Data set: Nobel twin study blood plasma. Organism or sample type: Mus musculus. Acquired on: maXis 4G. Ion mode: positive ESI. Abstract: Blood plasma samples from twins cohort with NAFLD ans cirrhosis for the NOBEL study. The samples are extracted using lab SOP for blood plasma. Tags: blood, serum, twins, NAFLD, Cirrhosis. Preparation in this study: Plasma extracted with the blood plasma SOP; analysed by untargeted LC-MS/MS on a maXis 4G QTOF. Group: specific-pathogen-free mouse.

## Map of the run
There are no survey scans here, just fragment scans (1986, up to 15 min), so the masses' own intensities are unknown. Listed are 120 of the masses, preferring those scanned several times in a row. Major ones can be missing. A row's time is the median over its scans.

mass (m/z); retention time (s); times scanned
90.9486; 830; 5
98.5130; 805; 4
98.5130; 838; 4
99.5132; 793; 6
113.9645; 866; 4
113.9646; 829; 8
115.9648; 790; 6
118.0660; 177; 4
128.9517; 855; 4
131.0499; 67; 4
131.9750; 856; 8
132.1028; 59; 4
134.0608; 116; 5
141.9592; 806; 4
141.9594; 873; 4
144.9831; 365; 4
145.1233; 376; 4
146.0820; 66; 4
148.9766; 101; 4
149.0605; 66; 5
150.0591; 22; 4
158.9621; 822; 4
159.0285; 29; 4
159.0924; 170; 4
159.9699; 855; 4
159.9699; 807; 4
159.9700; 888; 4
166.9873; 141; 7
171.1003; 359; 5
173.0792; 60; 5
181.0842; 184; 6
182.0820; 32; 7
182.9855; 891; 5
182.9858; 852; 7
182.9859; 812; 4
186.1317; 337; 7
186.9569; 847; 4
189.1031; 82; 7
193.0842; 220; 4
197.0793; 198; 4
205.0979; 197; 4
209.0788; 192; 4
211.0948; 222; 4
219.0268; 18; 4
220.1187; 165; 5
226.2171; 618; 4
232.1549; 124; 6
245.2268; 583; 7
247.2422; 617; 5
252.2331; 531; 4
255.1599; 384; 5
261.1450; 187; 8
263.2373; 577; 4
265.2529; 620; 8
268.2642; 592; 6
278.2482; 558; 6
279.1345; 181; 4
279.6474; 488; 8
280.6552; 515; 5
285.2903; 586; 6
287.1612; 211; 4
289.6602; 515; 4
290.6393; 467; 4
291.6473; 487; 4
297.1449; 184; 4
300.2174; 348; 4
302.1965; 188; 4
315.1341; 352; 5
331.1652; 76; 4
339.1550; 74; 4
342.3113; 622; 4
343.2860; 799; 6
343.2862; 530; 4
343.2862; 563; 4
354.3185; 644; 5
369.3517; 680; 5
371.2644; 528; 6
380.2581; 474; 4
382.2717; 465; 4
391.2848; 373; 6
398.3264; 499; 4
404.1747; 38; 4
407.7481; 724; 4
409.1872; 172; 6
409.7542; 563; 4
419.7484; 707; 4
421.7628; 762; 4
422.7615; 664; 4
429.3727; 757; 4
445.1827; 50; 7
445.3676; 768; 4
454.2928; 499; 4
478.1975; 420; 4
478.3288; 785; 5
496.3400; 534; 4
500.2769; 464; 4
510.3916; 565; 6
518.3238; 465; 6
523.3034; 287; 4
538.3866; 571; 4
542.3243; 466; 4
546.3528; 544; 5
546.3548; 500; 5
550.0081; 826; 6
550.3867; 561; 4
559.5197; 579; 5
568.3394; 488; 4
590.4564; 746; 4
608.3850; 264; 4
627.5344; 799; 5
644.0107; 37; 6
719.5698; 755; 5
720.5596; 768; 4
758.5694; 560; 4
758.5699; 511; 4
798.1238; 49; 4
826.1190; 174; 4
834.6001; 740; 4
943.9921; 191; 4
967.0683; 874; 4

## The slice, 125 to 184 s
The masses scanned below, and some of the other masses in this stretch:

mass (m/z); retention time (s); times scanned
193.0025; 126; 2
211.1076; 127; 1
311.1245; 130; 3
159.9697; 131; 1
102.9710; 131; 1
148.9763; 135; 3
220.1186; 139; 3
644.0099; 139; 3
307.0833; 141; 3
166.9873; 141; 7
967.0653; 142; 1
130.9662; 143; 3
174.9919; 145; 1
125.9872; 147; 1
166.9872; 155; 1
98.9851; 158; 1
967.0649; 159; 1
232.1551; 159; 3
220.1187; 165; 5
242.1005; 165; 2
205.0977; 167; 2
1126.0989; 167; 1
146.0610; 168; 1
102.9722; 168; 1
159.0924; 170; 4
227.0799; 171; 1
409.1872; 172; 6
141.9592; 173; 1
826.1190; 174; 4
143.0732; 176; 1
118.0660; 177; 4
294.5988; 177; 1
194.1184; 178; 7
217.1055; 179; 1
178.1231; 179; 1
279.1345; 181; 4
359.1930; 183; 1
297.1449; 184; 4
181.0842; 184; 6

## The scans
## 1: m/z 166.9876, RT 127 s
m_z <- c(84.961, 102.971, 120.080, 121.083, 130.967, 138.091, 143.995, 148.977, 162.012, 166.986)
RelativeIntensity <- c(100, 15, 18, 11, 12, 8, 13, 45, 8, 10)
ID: Likely inorganic or metal-containing ion. (p = 0.80)

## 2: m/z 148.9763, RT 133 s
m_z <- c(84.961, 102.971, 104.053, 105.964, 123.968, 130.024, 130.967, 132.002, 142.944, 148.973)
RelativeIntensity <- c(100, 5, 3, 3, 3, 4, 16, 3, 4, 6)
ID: Probably not a sample metabolite as such: iron adduct ion, FeC2H7NO3+. (p = 0.96)

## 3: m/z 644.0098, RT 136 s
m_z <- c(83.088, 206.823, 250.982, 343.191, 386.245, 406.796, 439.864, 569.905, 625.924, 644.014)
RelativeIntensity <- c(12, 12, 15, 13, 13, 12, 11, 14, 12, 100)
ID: Likely inorganic or metal-containing ion. (p = 0.65)

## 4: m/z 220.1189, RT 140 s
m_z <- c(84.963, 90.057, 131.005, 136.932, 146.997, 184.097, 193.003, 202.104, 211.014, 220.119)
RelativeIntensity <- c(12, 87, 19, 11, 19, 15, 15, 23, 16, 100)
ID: Composition C9H18NO5+; not identified further. A better scan would help confirm this. Much of the strong signal is not assigned to this ion.

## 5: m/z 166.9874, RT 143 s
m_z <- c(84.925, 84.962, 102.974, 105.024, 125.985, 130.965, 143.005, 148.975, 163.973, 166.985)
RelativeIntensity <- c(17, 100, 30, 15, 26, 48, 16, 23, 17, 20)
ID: Likely inorganic or metal-containing ion. (p = 0.80)

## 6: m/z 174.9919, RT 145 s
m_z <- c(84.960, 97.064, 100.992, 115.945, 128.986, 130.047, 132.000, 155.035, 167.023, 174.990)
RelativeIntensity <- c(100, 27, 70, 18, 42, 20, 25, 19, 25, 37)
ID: Probably not a sample metabolite as such: calcium adduct ion, CaC4H7O5+. A better scan would help confirm this. (p = 0.89)

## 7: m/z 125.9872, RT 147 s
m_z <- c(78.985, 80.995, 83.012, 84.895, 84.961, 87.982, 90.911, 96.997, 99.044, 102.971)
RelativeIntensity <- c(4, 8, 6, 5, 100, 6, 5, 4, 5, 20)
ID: Probably not a sample metabolite as such: magnesium adduct ion, MgC3H4NOS+. (p = 0.61)

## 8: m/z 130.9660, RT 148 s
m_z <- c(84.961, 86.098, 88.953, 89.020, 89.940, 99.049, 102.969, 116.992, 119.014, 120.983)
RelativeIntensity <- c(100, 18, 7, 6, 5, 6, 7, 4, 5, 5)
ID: Likely inorganic or metal-containing ion. (p = 0.80)

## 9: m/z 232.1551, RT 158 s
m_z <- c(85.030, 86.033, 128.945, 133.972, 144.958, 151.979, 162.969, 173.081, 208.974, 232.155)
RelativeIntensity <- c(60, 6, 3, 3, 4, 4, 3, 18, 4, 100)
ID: Composition C11H22NO4+; not identified further. (p = 0.99).
Fragment ions:
- 85.030 C4H5O2+
- 232.155 C11H22NO4+ precursor

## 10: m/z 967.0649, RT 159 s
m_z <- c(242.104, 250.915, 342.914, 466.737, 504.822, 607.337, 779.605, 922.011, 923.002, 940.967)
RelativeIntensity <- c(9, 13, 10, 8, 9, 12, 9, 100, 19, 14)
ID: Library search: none. No confident formula. Precursor loses C2H7N to 922.011.

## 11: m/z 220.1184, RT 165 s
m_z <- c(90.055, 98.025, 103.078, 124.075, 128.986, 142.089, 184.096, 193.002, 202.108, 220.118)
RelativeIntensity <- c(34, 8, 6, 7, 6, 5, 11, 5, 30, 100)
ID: Tentatively pantothenic acid, CC(C)(CO)C(O)C(=O)NCCC(=O)O (C9H17NO5, [M+H]+). A better scan would help confirm this. (p = 0.52).
Chance of each structure for C9H17NO5 [M+H]+:
- pantothenic acid, CC(C)(CO)C(O)C(=O)NCCC(=O)O: 0.52
- something else: 0.48
Fragment ions:
- 90.055 C3H8NO2+
- 202.108 C9H16NO4+
- 220.118 C9H18NO5+ precursor

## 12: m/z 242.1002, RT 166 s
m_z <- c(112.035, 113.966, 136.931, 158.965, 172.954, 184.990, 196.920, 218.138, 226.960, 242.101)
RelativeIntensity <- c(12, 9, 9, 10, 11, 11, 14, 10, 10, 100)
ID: Comes out with scan 11, and together they fit one molecule, C9H17NO5, as [M+H]+ there and [M+Na]+ here. That would make the ion C9H17NNaO5+.

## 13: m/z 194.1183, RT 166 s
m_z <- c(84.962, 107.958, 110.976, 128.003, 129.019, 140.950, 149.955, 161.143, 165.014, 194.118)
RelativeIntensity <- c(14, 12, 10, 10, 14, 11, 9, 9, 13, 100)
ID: Ion formula probably C11H16NO2+. A better scan would help confirm this.

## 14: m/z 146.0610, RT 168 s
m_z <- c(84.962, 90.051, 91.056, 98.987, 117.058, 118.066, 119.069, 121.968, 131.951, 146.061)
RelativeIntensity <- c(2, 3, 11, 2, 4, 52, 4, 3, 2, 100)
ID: Ion formula probably C9H8NO+. A better scan would help confirm this. (p = 0.75).
Fragment ions:
- 118.066 C8H8N+
- 146.061 C9H8NO+ precursor

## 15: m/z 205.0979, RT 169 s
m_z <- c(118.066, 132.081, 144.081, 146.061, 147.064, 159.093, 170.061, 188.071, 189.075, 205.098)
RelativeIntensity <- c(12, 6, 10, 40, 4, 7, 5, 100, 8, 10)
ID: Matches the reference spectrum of Tryptophan. Formula C11H12N2O2, ion [M+H]+, structure NC(Cc1c[nH]c2ccccc12)C(=O)O. The isomer O=C(O)CNCc1c[nH]c2ccccc12 fits about as well.
Fragment ions:
- 118.066 C8H8N+
- 132.081 C9H10N+
- 144.081 C10H10N+
- 146.061 C9H8NO+
- 159.093 C10H11N2+
- 170.061 C11H8NO+
- 188.071 C11H10NO2+
- 205.098 C11H13N2O2+ precursor

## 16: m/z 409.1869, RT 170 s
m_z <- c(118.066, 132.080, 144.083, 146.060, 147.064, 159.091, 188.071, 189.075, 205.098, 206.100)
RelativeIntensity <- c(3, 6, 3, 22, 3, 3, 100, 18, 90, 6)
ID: Elutes with scan 15, and together they fit one molecule, C11H12N2O2, as [M+H]+ there and [2M+H]+ here. That would make the ion C22H25N4O4+.
Fragment ions:
- 146.060 C9H8NO+
- 188.071 C11H10NO2+
- 205.098 C11H13N2O2+

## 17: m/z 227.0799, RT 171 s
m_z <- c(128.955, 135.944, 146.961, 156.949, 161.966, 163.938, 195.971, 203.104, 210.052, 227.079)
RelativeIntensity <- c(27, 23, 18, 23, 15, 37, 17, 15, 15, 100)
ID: Appears at about the same time as scan 15, and the two masses fit one molecule, C11H12N2O2, as [M+H]+ there and [M+Na]+ here. The ion is then C11H12N2NaO2+.

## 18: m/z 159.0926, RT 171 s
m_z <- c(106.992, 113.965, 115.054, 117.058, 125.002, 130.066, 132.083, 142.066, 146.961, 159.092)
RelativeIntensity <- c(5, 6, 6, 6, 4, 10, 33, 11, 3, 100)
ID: Ion formula probably C10H11N2+. A better scan would help confirm this.

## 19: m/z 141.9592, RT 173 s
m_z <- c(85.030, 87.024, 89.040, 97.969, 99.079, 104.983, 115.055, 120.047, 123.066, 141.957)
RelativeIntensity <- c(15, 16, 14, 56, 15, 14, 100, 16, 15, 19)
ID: Ion formula probably C4NO3S+. Another ion of the same compound would help confirm this.

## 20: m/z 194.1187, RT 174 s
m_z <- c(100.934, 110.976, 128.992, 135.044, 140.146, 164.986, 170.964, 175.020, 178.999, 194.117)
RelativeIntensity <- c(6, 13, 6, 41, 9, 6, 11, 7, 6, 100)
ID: Ion formula probably C11H16NO2+. A better scan would help confirm this.

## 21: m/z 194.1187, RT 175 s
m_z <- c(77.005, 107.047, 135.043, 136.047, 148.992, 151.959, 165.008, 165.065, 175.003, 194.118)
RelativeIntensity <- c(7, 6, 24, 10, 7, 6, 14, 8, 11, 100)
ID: Composition C11H16NO2+; not identified further. A better scan would help confirm this.

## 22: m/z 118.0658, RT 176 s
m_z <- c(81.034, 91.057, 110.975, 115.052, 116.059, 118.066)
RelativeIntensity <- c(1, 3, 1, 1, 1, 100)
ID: Composition C8H8N+; not identified further. A better scan would help confirm this.

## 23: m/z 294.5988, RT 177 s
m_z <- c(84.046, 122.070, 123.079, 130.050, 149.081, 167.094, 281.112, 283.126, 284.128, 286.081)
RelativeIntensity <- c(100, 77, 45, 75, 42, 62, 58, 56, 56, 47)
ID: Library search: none. No confident formula.

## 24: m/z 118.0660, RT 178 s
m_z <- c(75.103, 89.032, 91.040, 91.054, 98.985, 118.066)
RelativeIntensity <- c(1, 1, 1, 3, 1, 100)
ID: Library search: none. No confident formula. Precursor loses HCN to 91.054. Small ions: 91.054 C7H7+. Possible markers: 91.054 (benzyl or tropylium).

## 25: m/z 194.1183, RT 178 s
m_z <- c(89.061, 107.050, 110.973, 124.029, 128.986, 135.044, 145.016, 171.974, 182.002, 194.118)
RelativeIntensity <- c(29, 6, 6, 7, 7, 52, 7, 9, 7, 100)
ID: Composition C11H16NO2+; not identified further. A better scan would help confirm this.

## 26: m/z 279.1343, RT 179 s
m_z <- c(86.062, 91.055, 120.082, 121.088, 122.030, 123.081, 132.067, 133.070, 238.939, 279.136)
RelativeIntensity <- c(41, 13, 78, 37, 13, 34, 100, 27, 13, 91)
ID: Tentatively NC(Cc1ccccc1)C(=O)N1CC(O)CC1C(=O)O or a related isomer (C14H18N2O4, [M+H]+). (p = 0.68). Likely class: Carboxylic acids and derivatives.
Fragment ions:
- 91.055 C7H7+
- 120.082 C8H10N+
- 123.081 C8H11O+
- 132.067 C5H10NO3+
- 279.136 C14H19N2O4+ precursor

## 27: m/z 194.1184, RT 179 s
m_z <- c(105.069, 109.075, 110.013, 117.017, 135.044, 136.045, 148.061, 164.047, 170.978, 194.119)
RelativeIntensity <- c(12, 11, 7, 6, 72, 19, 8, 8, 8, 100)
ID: Composition C11H16NO2+; not identified further. A better scan would help confirm this.

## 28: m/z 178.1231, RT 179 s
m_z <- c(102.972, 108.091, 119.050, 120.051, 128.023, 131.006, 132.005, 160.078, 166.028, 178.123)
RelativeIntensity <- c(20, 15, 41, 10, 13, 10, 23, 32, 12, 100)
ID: Ion formula probably C11H16NO+. Another ion of the same compound would help confirm this.

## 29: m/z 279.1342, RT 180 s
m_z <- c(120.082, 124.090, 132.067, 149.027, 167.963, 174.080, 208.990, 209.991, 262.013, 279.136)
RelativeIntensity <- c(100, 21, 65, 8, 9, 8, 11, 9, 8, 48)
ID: Tentatively NC(Cc1ccccc1)C(=O)N1CC(O)CC1C(=O)O or a related isomer (C14H18N2O4, [M+H]+). (p = 0.68). Likely class: Carboxylic acids and derivatives.
Fragment ions:
- 120.082 C8H10N+
- 132.067 C5H10NO3+
- 279.136 C14H19N2O4+ precursor

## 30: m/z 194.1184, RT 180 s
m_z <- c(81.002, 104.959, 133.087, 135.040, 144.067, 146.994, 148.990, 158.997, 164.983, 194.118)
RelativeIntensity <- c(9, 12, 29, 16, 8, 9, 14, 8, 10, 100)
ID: Ion formula probably C11H16NO2+. A better scan would help confirm this.

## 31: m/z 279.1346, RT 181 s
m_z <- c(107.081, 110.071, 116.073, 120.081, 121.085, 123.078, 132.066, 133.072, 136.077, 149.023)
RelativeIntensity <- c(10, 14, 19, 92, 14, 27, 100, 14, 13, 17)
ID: Tentatively NC(Cc1ccccc1)C(=O)N1CC(O)CC1C(=O)O or a related isomer (C14H18N2O4, [M+H]+). (p = 0.68). Likely class: Carboxylic acids and derivatives.
Fragment ions:
- 107.081 C3H11N2O2+
- 120.081 C8H10N+
- 132.066 C5H10NO3+
- 136.077 C8H10NO+

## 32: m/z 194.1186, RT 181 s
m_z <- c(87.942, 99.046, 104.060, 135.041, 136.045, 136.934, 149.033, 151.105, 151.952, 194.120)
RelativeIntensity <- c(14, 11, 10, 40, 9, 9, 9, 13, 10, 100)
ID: Ion formula probably C11H16NO2+. A better scan would help confirm this.

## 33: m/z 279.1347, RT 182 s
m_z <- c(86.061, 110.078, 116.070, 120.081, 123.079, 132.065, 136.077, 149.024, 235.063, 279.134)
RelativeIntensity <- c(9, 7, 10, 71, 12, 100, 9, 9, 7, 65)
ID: Ion formula probably C14H19N2O4+.

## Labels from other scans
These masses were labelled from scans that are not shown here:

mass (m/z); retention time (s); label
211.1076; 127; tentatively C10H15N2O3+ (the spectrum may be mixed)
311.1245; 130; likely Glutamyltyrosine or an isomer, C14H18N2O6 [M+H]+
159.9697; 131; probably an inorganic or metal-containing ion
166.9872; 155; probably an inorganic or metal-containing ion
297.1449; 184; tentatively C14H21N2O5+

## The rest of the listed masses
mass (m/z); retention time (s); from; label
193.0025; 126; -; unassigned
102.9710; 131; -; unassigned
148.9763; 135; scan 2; probably an iron adduct ion
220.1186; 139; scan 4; probably C9H18NO5+ (the spectrum may be mixed)
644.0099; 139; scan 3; probably an inorganic or metal-containing ion
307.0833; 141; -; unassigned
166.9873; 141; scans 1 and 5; probably an inorganic or metal-containing ion
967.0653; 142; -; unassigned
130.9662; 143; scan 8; probably an inorganic or metal-containing ion
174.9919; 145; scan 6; probably a calcium adduct ion
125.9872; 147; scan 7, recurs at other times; probably a magnesium adduct ion (perhaps background, or a peak's tail)
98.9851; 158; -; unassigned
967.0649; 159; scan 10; unassigned
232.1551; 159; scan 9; C11H22NO4+
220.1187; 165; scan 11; tentatively pantothenic acid, C9H17NO5 [M+H]+
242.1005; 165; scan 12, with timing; probably [M+Na]+ of the molecule that gives 220.1187 (tentatively pantothenic acid)
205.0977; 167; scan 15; putatively Tryptophan or an isomer, C11H12N2O2 [M+H]+
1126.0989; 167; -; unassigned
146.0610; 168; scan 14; tentatively C9H8NO+
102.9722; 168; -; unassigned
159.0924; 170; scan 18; tentatively C10H11N2+
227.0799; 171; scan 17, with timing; probably [M+Na]+ of the molecule that gives 205.0977 (putatively Tryptophan or an isomer)
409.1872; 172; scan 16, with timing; probably [2M+H]+ of the molecule that gives 205.0977 (putatively Tryptophan or an isomer)
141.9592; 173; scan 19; tentatively C4NO3S+
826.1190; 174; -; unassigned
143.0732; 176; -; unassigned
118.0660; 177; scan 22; probably C8H8N+
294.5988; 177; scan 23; unassigned
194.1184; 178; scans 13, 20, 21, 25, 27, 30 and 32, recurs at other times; tentatively C11H16NO2+ (perhaps background, or a peak's tail)
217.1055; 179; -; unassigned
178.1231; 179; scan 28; tentatively C11H16NO+
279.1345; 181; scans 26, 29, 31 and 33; tentatively NC(Cc1ccccc1)C(=O)N1CC(O)CC1C(=O)O or an isomer, C14H18N2O4 [M+H]+
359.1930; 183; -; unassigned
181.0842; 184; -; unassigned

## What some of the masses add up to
- At 165 s, 2 masses probably come from one molecule, tentatively pantothenic acid (C9H17NO5): 220.1187 [M+H]+ and 242.1005 [M+Na]+.
- At 167 s, 3 masses probably come from one molecule, putatively Tryptophan or an isomer (C11H12N2O2): 205.0977 [M+H]+, 227.0799 [M+Na]+ and 409.1872 [2M+H]+.